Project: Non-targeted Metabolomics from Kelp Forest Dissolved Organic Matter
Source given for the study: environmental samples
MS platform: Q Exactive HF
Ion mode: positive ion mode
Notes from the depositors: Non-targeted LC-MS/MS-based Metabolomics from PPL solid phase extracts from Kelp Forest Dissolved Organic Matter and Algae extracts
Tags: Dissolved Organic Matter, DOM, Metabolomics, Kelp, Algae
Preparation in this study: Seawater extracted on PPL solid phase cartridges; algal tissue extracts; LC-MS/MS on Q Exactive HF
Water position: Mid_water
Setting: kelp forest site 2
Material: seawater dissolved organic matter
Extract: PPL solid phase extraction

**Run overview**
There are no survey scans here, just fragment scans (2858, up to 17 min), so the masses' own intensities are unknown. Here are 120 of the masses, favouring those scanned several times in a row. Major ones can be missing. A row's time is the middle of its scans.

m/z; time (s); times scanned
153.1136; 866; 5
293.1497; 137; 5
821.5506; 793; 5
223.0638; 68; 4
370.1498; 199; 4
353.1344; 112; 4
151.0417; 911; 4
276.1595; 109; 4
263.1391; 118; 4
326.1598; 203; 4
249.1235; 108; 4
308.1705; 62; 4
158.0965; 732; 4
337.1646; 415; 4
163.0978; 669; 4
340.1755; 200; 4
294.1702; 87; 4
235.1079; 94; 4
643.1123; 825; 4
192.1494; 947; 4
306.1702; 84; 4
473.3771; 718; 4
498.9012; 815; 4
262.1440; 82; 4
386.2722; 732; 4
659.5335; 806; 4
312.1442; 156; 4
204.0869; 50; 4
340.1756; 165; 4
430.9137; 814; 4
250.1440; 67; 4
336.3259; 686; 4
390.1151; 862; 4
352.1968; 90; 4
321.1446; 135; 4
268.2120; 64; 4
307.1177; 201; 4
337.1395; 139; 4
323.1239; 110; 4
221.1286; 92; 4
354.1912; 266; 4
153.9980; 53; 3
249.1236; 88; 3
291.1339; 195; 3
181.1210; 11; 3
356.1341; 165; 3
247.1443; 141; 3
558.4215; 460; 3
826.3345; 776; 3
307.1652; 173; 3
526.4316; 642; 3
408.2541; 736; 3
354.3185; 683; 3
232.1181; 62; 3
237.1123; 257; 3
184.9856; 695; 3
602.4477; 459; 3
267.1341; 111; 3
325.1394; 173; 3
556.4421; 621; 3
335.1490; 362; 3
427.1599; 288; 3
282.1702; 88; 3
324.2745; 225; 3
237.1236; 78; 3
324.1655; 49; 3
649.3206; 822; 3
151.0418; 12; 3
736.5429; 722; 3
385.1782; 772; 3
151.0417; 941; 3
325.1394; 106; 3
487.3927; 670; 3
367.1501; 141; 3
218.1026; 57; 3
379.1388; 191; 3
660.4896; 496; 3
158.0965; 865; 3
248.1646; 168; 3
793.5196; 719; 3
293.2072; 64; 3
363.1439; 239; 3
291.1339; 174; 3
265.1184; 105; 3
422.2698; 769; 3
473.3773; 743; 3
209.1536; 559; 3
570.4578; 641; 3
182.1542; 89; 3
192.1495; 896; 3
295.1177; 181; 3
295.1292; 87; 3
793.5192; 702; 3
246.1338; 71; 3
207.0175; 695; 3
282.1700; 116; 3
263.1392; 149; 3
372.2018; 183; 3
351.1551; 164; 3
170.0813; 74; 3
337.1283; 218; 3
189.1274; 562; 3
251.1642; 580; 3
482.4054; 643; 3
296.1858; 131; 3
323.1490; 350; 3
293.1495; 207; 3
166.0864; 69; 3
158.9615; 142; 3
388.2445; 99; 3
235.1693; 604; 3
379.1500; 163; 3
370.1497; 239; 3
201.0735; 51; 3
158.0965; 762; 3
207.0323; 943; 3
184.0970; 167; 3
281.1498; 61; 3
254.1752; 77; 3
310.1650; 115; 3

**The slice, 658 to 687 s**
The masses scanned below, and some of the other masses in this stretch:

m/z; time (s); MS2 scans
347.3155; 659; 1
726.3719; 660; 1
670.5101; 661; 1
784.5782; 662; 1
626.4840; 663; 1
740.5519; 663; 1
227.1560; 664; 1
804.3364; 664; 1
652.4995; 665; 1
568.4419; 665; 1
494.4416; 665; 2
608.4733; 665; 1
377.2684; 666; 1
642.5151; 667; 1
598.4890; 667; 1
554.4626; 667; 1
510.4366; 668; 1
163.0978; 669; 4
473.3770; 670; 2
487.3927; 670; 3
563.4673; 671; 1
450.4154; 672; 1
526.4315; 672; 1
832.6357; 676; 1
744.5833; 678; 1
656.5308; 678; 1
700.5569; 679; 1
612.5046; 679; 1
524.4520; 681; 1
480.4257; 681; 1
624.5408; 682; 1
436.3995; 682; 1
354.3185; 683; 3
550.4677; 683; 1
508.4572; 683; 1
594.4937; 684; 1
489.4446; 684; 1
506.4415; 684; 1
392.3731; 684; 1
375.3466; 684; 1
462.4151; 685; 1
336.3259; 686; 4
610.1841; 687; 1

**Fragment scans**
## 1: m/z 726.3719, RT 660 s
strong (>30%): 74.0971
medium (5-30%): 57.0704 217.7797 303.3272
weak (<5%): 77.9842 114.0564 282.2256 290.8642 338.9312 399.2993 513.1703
By mass alone: 74.0971 C4H12N+, 57.0704 C4H9+.

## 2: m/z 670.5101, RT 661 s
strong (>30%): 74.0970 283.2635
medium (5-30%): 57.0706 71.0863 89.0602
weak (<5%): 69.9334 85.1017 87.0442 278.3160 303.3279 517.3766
Composition C34H72NO11+; not identified further. Estimated probability 0.91.
Peak assignments: m/z 283.2635 C18H35O2+; m/z 89.0602 C4H9O2+; m/z 87.0442 C4H7O2+; m/z 71.0863 C5H11+; m/z 57.0706 C4H9+

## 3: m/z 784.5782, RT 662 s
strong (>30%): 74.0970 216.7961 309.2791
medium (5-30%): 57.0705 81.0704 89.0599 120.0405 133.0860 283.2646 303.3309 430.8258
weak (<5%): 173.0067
By mass alone: 133.0860 C6H13O3+, 89.0599 C4H9O2+, 81.0704 C6H9+, 74.0970 C4H12N+, 57.0705 C4H9+.

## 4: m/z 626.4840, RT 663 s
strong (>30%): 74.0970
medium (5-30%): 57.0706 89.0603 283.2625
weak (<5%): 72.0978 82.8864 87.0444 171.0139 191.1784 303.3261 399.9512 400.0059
Composition C32H68NO10+; not identified further. Estimated probability 0.98. Class: Fatty Acyls.
Peak assignments: m/z 89.0603 C4H9O2+; m/z 57.0706 C4H9+

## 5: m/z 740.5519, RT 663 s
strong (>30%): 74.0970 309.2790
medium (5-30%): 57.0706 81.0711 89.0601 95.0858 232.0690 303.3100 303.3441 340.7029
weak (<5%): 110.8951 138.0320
Composition C38H78NO12+; not identified further. Estimated probability 0.99.
Peak assignments: m/z 309.2790 C20H37O2+; m/z 95.0858 C7H11+; m/z 89.0601 C4H9O2+; m/z 81.0711 C6H9+; m/z 57.0706 C4H9+

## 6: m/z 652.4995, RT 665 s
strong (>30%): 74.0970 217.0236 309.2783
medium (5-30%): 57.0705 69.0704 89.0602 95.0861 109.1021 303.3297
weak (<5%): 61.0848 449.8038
Best ion formula, uncertain: C34H70NO10+. This ion alone may not settle the call. Estimated probability 0.89.
Peak assignments: m/z 109.1021 C8H13+; m/z 95.0861 C7H11+; m/z 74.0970 C4H12N+; m/z 69.0704 C5H9+; m/z 57.0705 C4H9+

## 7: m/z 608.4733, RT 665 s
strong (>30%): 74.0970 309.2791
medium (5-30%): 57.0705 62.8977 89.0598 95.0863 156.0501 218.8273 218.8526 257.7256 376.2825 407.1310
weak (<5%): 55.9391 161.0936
Composition C32H66NO9+; not identified further. This ion alone may not settle the call. Estimated probability 0.93.
Peak assignments: m/z 309.2791 C20H37O2+; m/z 156.0501 C3H10NO6+; m/z 95.0863 C7H11+; m/z 74.0970 C4H12N+; m/z 57.0705 C4H9+

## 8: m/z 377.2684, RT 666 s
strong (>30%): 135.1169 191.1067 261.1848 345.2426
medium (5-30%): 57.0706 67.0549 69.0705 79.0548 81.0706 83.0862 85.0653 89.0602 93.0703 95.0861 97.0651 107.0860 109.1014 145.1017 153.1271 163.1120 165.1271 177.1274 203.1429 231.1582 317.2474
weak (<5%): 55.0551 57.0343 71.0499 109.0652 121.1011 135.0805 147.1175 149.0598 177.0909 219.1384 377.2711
Ion C23H37O4+, likely [M+H]+ of C23H36O4; structure open. Estimated probability 0.94.
Peak assignments: m/z 377.2711 precursor; m/z 345.2426 C22H33O3+ (CH4O lost); m/z 261.1848 C17H25O2+; m/z 219.1384 C14H19O2+; m/z 203.1429 C14H19O+; m/z 191.1067 C12H15O2+; m/z 177.1274 C12H17O+; m/z 165.1271 C11H17O+; m/z 163.1120 C11H15O+; m/z 153.1271 C10H17O+; m/z 147.1175 C11H15+; m/z 145.1017 C11H13+; m/z 135.1169 C10H15+; m/z 109.1014 C8H13+; m/z 109.0652 C7H9O+; m/z 107.0860 C8H11+; m/z 97.0651 C6H9O+; m/z 95.0861 C7H11+; m/z 93.0703 C7H9+; m/z 85.0653 C5H9O+; m/z 83.0862 C6H11+; m/z 81.0706 C6H9+; m/z 79.0548 C6H7+; m/z 69.0705 C5H9+; m/z 67.0549 C5H7+; m/z 57.0706 C4H9+; m/z 57.0343 C3H5O+; m/z 55.0551 C4H7+

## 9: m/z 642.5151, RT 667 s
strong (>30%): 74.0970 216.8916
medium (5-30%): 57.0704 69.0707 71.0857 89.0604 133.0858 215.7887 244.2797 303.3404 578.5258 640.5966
Composition C33H72NO10+; not identified further. Estimated probability 0.99. Class: Organooxygen compounds.
Peak assignments: m/z 133.0858 C6H13O3+; m/z 89.0604 C4H9O2+; m/z 71.0857 C5H11+; m/z 69.0707 C5H9+; m/z 57.0704 C4H9+

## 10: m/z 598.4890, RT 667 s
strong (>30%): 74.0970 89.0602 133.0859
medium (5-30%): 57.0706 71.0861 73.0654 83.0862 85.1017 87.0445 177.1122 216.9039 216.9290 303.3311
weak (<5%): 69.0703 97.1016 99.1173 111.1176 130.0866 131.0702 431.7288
Composition C31H68NO9+; not identified further. Estimated probability 1.00. Class: Organooxygen compounds.
Peak assignments: m/z 87.0445 C4H7O2+; m/z 85.1017 C6H13+; m/z 83.0862 C6H11+; m/z 73.0654 C4H9O+; m/z 71.0861 C5H11+; m/z 57.0706 C4H9+

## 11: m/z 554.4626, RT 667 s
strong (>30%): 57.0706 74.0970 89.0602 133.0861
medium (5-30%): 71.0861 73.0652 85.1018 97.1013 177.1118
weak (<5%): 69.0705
Composition C29H64NO8+; not identified further. Estimated probability 1.00. Class: Organooxygen compounds.
Peak assignments: m/z 97.1013 C7H13+; m/z 85.1018 C6H13+; m/z 73.0652 C4H9O+; m/z 71.0861 C5H11+; m/z 69.0705 C5H9+; m/z 57.0706 C4H9+

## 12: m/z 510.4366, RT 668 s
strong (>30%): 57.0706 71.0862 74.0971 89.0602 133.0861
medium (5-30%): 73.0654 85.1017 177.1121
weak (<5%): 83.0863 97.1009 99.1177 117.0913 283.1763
Composition C27H60NO7+; not identified further. Estimated probability 0.99. Class: Organooxygen compounds.
Peak assignments: m/z 283.1763 C12H27O7+; m/z 85.1017 C6H13+; m/z 73.0654 C4H9O+; m/z 71.0862 C5H11+; m/z 57.0706 C4H9+

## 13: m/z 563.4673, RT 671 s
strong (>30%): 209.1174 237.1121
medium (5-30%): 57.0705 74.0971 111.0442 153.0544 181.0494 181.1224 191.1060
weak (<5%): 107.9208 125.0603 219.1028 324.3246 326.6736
Ion C35H63O5+, likely [M+H]+ of C35H62O5; structure open. Estimated probability 0.94.
Peak assignments: m/z 237.1121 C13H17O4+; m/z 219.1028 C13H15O3+; m/z 209.1174 C12H17O3+; m/z 181.1224 C11H17O2+; m/z 181.0494 C9H9O4+; m/z 153.0544 C8H9O3+; m/z 111.0442 C6H7O2+; m/z 57.0705 C4H9+

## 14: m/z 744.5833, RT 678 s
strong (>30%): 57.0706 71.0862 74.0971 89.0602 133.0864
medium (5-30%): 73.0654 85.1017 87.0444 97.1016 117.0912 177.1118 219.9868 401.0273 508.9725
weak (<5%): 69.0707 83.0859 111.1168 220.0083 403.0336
Composition C38H82NO12+; not identified further. Estimated probability 0.92. Class: Organooxygen compounds.
Peak assignments: m/z 177.1118 C8H17O4+; m/z 133.0864 C6H13O3+; m/z 117.0912 C6H13O2+; m/z 97.1016 C7H13+; m/z 89.0602 C4H9O2+; m/z 87.0444 C4H7O2+; m/z 85.1017 C6H13+; m/z 83.0859 C6H11+; m/z 73.0654 C4H9O+; m/z 71.0862 C5H11+; m/z 69.0707 C5H9+; m/z 57.0706 C4H9+

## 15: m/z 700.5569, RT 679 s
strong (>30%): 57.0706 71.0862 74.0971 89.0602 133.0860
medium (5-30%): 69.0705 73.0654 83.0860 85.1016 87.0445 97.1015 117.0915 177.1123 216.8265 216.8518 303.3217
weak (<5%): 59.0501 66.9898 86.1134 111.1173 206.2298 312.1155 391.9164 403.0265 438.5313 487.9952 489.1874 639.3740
Composition C36H78NO11+; not identified further. Estimated probability 0.99.
Peak assignments: m/z 177.1123 C8H17O4+; m/z 133.0860 C6H13O3+; m/z 117.0915 C6H13O2+; m/z 111.1173 C8H15+; m/z 97.1015 C7H13+; m/z 89.0602 C4H9O2+; m/z 87.0445 C4H7O2+; m/z 85.1016 C6H13+; m/z 83.0860 C6H11+; m/z 73.0654 C4H9O+; m/z 71.0862 C5H11+; m/z 69.0705 C5H9+; m/z 59.0501 C3H7O+; m/z 57.0706 C4H9+

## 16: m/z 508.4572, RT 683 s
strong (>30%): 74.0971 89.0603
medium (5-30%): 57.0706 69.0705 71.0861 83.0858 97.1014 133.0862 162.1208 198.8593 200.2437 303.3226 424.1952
Composition C28H62NO6+; not identified further. Estimated probability 0.97. Class: Organooxygen compounds.
Peak assignments: m/z 97.1014 C7H13+; m/z 83.0858 C6H11+; m/z 71.0861 C5H11+; m/z 69.0705 C5H9+; m/z 57.0706 C4H9+

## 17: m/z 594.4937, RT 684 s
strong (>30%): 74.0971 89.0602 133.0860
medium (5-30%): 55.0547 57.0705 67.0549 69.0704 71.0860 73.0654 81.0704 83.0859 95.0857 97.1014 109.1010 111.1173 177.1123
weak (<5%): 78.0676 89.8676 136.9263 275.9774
Composition C32H68NO8+; not identified further. Estimated probability 0.91. Class: Organooxygen compounds.
Peak assignments: m/z 111.1173 C8H15+; m/z 109.1010 C8H13+; m/z 97.1014 C7H13+; m/z 95.0857 C7H11+; m/z 83.0859 C6H11+; m/z 81.0704 C6H9+; m/z 73.0654 C4H9O+; m/z 71.0860 C5H11+; m/z 69.0704 C5H9+; m/z 67.0549 C5H7+; m/z 57.0705 C4H9+; m/z 55.0547 C4H7+

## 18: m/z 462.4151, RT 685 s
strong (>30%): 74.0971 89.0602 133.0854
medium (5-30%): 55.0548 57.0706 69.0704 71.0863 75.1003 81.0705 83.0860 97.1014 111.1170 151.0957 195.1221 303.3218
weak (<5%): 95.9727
Composition C26H56NO5+; not identified further. Estimated probability 0.95.
Peak assignments: m/z 111.1170 C8H15+; m/z 97.1014 C7H13+; m/z 83.0860 C6H11+; m/z 81.0705 C6H9+; m/z 71.0863 C5H11+; m/z 69.0704 C5H9+; m/z 57.0706 C4H9+; m/z 55.0548 C4H7+

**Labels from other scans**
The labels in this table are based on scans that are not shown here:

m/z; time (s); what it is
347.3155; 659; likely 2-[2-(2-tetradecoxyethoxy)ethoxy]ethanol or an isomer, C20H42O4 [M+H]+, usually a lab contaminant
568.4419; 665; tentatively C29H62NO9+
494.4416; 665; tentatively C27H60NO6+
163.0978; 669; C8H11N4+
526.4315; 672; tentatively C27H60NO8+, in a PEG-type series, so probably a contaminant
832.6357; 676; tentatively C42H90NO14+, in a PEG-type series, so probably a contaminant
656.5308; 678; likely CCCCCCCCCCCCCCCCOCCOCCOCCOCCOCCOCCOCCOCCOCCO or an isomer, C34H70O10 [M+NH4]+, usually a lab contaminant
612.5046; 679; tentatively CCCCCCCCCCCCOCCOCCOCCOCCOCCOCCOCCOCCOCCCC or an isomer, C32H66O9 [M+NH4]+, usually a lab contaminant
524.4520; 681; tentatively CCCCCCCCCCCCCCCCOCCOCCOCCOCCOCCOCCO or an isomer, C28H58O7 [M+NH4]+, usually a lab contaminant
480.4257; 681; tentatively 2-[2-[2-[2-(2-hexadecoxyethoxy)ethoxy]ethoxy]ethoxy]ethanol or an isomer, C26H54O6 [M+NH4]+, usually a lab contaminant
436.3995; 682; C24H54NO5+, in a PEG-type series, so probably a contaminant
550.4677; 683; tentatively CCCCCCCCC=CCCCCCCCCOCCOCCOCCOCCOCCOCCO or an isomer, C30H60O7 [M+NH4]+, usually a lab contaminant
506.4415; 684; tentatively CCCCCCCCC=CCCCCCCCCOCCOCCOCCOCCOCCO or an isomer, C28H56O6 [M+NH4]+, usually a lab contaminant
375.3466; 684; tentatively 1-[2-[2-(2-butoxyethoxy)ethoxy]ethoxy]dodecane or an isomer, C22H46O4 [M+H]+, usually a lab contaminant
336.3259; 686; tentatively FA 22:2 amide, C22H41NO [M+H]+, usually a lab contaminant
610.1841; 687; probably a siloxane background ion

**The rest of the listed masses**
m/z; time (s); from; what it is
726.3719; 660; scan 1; unknown
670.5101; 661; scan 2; C34H72NO11+
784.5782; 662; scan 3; unknown
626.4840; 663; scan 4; C32H68NO10+
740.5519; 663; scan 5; C38H78NO12+
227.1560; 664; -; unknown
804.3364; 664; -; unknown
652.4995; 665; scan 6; tentatively C34H70NO10+
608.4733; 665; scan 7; probably C32H66NO9+
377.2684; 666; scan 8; probably C23H36O4 [M+H]+
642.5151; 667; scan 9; C33H72NO10+
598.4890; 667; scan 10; C31H68NO9+
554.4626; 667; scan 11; C29H64NO8+
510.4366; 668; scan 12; C27H60NO7+
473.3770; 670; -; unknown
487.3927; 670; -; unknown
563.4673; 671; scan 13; probably C35H62O5 [M+H]+
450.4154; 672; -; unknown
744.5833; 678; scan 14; C38H82NO12+, in a PEG-type series, so probably a contaminant
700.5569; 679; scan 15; C36H78NO11+, in a PEG-type series, so probably a contaminant
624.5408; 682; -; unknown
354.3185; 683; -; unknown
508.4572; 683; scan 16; C28H62NO6+, in a PEG-type series, so probably a contaminant
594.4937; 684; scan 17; C32H68NO8+
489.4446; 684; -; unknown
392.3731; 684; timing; probably [M+NH4]+ of the molecule that gives 375.3466 (C22H46O4), usually a lab contaminant
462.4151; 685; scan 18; C26H56NO5+

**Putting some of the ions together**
- At 684 s, 2 masses probably come from one molecule, tentatively 1-[2-[2-(2-butoxyethoxy)ethoxy]ethoxy]dodecane or an isomer (C22H46O4), usually a lab contaminant: 375.3466 [M+H]+ and 392.3731 [M+NH4]+.